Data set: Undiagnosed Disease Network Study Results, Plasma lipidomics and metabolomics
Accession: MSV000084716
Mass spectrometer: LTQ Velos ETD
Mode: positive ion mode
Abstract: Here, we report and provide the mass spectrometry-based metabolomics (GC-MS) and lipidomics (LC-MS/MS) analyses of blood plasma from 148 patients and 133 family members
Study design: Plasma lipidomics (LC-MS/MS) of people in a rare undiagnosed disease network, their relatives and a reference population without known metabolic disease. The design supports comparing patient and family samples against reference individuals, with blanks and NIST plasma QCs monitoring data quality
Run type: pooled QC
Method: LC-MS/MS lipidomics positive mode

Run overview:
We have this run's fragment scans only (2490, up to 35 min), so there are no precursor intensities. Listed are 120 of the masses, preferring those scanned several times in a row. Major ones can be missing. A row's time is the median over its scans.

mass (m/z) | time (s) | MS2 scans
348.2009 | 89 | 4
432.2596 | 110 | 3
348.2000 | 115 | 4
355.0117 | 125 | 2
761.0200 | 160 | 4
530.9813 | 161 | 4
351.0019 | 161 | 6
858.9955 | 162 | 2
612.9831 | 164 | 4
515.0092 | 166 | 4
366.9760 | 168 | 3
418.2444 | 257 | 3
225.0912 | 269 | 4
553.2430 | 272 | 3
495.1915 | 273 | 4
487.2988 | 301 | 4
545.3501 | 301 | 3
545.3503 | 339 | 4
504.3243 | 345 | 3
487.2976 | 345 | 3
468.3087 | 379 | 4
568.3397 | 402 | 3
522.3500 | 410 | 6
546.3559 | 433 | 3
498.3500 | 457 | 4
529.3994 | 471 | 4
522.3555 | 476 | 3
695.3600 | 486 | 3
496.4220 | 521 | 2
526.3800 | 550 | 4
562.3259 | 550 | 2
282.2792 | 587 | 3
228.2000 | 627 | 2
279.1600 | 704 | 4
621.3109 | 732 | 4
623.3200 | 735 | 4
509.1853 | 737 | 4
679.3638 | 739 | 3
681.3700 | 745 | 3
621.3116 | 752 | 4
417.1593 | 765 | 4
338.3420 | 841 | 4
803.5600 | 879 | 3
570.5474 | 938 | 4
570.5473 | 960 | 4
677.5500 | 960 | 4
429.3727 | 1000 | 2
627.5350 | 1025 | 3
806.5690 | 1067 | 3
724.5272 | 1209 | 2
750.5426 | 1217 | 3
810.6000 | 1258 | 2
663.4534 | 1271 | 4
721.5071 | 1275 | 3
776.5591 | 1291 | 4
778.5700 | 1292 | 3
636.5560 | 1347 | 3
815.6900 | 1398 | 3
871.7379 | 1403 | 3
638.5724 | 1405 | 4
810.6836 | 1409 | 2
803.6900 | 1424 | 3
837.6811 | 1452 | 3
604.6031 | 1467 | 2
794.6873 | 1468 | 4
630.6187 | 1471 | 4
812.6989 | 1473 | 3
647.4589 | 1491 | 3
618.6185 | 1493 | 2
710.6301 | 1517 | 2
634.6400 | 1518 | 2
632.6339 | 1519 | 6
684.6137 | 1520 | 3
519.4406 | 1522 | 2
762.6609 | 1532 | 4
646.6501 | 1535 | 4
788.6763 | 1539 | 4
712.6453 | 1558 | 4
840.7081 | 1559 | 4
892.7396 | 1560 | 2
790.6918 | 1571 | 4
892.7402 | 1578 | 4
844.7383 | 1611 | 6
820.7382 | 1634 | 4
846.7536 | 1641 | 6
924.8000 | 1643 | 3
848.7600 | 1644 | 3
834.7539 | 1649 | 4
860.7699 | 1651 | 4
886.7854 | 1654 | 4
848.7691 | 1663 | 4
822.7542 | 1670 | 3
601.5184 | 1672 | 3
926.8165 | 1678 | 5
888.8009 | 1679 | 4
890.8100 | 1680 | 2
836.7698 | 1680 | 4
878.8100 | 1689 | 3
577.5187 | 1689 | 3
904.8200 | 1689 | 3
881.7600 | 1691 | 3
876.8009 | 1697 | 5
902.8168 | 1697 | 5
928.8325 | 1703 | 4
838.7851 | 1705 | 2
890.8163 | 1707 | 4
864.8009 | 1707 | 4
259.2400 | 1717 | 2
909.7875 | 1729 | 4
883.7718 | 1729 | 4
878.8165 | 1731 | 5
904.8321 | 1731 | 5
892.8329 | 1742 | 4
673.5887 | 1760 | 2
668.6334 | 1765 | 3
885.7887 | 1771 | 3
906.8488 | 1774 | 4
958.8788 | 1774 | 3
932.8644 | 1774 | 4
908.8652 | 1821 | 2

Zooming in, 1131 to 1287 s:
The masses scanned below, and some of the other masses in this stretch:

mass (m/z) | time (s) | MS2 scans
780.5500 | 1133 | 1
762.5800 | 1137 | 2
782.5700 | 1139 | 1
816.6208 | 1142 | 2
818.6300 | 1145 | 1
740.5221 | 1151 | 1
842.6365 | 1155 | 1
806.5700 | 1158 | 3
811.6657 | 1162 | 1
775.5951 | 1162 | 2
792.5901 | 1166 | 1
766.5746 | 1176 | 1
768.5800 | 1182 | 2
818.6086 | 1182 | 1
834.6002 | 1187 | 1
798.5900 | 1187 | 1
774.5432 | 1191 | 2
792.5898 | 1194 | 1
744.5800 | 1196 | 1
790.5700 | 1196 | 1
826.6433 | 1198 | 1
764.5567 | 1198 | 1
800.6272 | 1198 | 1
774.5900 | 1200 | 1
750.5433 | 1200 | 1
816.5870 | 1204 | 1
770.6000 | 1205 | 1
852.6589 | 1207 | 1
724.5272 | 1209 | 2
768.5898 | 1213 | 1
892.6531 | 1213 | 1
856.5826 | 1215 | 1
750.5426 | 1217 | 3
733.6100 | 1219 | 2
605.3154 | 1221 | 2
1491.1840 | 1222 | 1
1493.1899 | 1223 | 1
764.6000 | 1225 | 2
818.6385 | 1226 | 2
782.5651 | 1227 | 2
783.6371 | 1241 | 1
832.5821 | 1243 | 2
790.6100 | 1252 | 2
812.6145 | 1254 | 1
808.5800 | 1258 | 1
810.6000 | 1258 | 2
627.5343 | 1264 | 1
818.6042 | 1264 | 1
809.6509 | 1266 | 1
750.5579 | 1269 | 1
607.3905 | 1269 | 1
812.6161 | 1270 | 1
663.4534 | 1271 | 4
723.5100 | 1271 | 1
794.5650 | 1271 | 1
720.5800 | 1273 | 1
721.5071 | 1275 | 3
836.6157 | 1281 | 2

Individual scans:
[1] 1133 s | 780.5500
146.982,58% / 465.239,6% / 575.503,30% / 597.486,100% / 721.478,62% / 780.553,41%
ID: Likely formula C42H80NO8P ([M+Na]+, ion C42H80NNaO8P+). Likely class: Glycerophospholipids.
Peak assignments: 146.982 C2H5NaO4P+; 465.239 C23H39NaO6P+; 721.478 C39H71NaO8P+ (C3H9N lost); 780.553 C42H80NNaO8P+ (precursor)

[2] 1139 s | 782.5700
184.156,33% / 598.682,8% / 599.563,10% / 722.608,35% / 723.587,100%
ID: The ion is C44H81NO8P+. A better scan would help confirm this. Much of the strong signal is not assigned to this ion.

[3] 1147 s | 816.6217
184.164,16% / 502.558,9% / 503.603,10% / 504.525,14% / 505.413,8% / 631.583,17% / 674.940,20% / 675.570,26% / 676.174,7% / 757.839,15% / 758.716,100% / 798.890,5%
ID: Best ion formula, uncertain: C44H87N3O8P+. This ion alone may not settle the call. Much of the strong signal is not assigned to this ion.

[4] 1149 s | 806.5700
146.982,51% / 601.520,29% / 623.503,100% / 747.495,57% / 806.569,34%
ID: Probably PC 36:3, C44H82NO8P, as [M+Na]+.
Peak assignments: 146.982 C2H5NaO4P+; 747.495 C41H73NaO8P+ (C3H9N lost); 806.569 C44H82NNaO8P+ (precursor)

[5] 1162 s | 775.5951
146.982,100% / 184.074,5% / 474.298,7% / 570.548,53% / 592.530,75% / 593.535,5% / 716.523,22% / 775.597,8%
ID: Best ion formula, uncertain: C42H84N2O8P+. Likely class: Glycerophospholipids. A better scan would help confirm this.
Peak assignments: 184.074 C5H15NO4P+; 474.298 C24H45NO6P+; 592.530 C37H70NO4+; 716.523 C39H75NO8P+ (C3H9N lost); 775.597 C42H84N2O8P+ (precursor)

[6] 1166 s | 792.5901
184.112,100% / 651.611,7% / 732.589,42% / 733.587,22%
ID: Probably PC 38:4, C46H84NO8P, as [M+H-H2O]+.
Peak assignments: 184.112 C13H14N+; 651.611 C45H79O2+; 733.587 C45H82O5P+ (CHNO2 lost)

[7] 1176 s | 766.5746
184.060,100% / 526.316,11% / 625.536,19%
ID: Best ion formula, uncertain: C44H81NO7P+. Likely class: Glycerophospholipids. A better scan would help confirm this.
Peak assignments: 184.060 C8H10NO4+

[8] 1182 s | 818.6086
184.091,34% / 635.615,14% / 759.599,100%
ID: Best ion formula, uncertain: C48H85NO7P+. A better scan would help confirm this.

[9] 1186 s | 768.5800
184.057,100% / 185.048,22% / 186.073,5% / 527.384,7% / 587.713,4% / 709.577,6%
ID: Best ion formula, uncertain: C44H81NO7P+. What was isolated is the M+2 isotope of that ion.

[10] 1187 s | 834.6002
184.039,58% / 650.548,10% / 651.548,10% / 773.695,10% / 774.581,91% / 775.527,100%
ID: Likely formula C48H84NO8P ([M+H]+, ion C48H85NO8P+). A better scan would help confirm this.
Peak assignments: 184.039 C11H6NO2+; 650.548 C36H77NO6P+; 774.581 C46H81NO6P+ (C2H4O2 lost); 775.527 C45H76O8P+ (C3H9N lost)

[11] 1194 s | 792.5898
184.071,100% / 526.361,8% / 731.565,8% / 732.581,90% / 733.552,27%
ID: Best ion formula, uncertain: C46H83NO7P+. Likely class: Glycerophospholipids.
Peak assignments: 733.552 C44H78O6P+ (C2H5NO lost)

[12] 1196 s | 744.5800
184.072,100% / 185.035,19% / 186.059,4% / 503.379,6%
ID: Best ion formula, uncertain: C42H81NO7P+. What was isolated is the M+2 isotope of that ion.

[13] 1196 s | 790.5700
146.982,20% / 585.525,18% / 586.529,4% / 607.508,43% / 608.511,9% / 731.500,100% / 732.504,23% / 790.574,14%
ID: Likely formula C44H82NO7P ([M+Na]+, ion C44H82NNaO7P+). Likely class: Glycerophospholipids.
Peak assignments: 146.982 C2H5NaO4P+; 731.500 C41H73NaO7P+ (C3H9N lost); 790.574 C44H82NNaO7P+ (precursor)

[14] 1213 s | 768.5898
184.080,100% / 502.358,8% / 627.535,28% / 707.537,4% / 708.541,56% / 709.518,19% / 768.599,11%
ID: Best ion formula, uncertain: C44H83NO7P+. A better scan would help confirm this.

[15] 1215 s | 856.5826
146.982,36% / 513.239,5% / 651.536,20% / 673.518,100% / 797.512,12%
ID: Tentatively the lipid PC 40:6 (C48H84NO8P, [M+Na]+).
Peak assignments: 146.982 C2H5NaO4P+; 513.239 C27H39NaO6P+; 797.512 C45H75NaO8P+ (C3H9N lost)

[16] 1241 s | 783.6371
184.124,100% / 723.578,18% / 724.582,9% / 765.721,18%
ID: Probably SM 40:3;O2, C45H87N2O6P, as [M+H]+. A better scan would help confirm this.
Peak assignments: 723.578 C42H80N2O5P+ (C3H8O lost)

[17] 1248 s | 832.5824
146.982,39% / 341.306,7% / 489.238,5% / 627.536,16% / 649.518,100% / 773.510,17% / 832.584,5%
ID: Tentatively the lipid PC 38:4 (C46H84NO8P, [M+Na]+).
Peak assignments: 146.982 C2H5NaO4P+; 341.306 C21H41O3+; 489.238 C25H39NaO6P+; 773.510 C43H75NaO8P+ (C3H9N lost); 832.584 C46H84NNaO8P+ (precursor)

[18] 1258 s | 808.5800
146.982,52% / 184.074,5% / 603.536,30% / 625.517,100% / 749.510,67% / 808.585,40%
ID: Best ion formula, uncertain: C44H84NNaO8P+. Likely class: Glycerophospholipids.
Peak assignments: 146.982 C2H5NaO4P+; 749.510 C41H75NaO8P+ (C3H9N lost); 808.585 C44H84NNaO8P+ (precursor)

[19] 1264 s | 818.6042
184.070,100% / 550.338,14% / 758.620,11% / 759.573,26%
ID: Best ion formula, uncertain: C48H85NO7P+.

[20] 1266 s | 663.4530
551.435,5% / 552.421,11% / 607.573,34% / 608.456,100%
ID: The ion is C42H64O4P+. A better scan would help confirm this. Much of the strong signal is not assigned to this ion.

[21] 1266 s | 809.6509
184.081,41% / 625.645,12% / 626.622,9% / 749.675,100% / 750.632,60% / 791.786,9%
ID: Best ion formula, uncertain: C47H90N2O6P+. A better scan would help confirm this.

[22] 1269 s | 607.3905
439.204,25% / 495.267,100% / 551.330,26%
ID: Likely formula C38H55O4P ([M+H]+, ion C38H56O4P+). Likely class: Organic phosphoric acids and derivatives.
Peak assignments: 439.204 C26H32O4P+; 495.267 C30H40O4P+; 551.330 C34H48O4P+ (C4H8 lost)
Ranked candidates for C38H55O4P [M+H]+: CC(C)(C)c1ccc(OP(=O)(Oc2ccc(C(C)(C)C)cc2C(C)(C)C)Oc2ccc(C(C)(C)C)cc2C(C)(C)C)cc1 (in silico), p=0.16; (2-tert-butylphenyl) bis(2,4-ditert-butylphenyl) phosphate, CC(C)(C)c1ccc(OP(=O)(Oc2ccccc2C(C)(C)C)Oc2ccc(C(C)(C)C)cc2C(C)(C)C)c(C(C)(C)C)c1, p=0.04; something else, p=0.80

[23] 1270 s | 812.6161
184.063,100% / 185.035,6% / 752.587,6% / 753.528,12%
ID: Best ion formula, uncertain: C46H87NO8P+. A better scan would help confirm this. Much of the strong signal is not assigned to this ion.

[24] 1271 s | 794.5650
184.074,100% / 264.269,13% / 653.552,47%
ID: The ion is C45H81NO8P+. Likely class: Glycerophospholipids.
Peak assignments: 184.074 C5H15NO4P+; 264.269 C18H34N+; 653.552 C43H73O4+

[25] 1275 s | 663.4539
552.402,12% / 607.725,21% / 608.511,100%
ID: The ion is C42H64O4P+. A better scan would help confirm this. Much of the strong signal is not assigned to this ion.

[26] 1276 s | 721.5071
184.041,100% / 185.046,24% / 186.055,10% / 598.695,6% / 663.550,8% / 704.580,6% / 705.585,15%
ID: Best ion formula, uncertain: C38H73O12+. A better scan would help confirm this.

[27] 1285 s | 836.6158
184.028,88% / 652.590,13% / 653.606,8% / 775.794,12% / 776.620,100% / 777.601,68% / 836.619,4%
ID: Best ion formula, uncertain: C48H87NO8P+.
Peak assignments: 184.028 C8H9O3P+•; 652.590 C40H78NO5+; 653.606 C41H81O5+; 777.601 C46H84NO6P+•; 836.619 C48H87NO8P+ (precursor)

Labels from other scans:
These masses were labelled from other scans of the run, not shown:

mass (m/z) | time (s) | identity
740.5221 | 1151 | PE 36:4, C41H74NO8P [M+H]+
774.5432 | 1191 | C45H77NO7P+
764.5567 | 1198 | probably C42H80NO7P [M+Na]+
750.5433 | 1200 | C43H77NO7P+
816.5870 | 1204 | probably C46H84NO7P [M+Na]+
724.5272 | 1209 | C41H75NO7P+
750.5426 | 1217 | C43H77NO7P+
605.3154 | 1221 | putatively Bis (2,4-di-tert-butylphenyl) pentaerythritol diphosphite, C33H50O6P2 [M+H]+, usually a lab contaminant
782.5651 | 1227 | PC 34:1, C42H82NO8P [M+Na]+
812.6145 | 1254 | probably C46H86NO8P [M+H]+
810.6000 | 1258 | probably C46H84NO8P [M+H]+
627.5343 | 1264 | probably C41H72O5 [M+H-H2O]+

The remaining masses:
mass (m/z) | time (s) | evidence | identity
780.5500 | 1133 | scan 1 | probably C42H80NO8P [M+Na]+
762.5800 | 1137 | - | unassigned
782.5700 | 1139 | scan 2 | probably C44H81NO8P+ (the spectrum may be mixed)
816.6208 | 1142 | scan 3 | tentatively C44H87N3O8P+ (the spectrum may be mixed)
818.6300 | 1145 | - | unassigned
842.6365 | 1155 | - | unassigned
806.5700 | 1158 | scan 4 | likely PC 36:3, C44H82NO8P [M+Na]+
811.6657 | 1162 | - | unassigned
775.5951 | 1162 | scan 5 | tentatively C42H84N2O8P+
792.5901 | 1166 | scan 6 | likely PC 38:4, C46H84NO8P [M+H-H2O]+
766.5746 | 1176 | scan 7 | tentatively C44H81NO7P+
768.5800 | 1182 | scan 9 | perhaps an isotope peak of C44H81NO7P+
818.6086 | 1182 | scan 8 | tentatively C48H85NO7P+
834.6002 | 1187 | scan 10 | probably C48H84NO8P [M+H]+
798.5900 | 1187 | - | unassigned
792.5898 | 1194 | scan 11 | tentatively C46H83NO7P+
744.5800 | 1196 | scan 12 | perhaps an isotope peak of C42H81NO7P+
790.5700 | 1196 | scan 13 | probably C44H82NO7P [M+Na]+
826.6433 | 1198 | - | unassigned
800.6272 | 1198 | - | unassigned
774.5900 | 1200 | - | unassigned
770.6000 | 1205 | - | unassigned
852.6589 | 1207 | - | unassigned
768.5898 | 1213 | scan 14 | tentatively C44H83NO7P+
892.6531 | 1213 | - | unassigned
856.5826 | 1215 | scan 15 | tentatively PC 40:6, C48H84NO8P [M+Na]+
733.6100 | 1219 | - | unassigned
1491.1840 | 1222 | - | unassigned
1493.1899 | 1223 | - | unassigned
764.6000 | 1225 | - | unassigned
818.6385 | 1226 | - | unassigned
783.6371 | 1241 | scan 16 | likely SM 40:3;O2, C45H87N2O6P [M+H]+
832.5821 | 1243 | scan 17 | tentatively PC 38:4, C46H84NO8P [M+Na]+
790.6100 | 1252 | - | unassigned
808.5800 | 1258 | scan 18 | tentatively C44H84NNaO8P+
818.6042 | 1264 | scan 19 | tentatively C48H85NO7P+
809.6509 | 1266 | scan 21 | tentatively C47H90N2O6P+
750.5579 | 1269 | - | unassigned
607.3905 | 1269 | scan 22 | probably C38H55O4P [M+H]+
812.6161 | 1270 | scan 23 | tentatively C46H87NO8P+ (the spectrum may be mixed)
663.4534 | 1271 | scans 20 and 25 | probably C42H64O4P+ (the spectrum may be mixed)
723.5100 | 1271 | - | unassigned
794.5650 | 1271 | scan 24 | C45H81NO8P+
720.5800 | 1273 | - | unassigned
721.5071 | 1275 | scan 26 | tentatively C38H73O12+
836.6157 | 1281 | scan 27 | tentatively C48H87NO8P+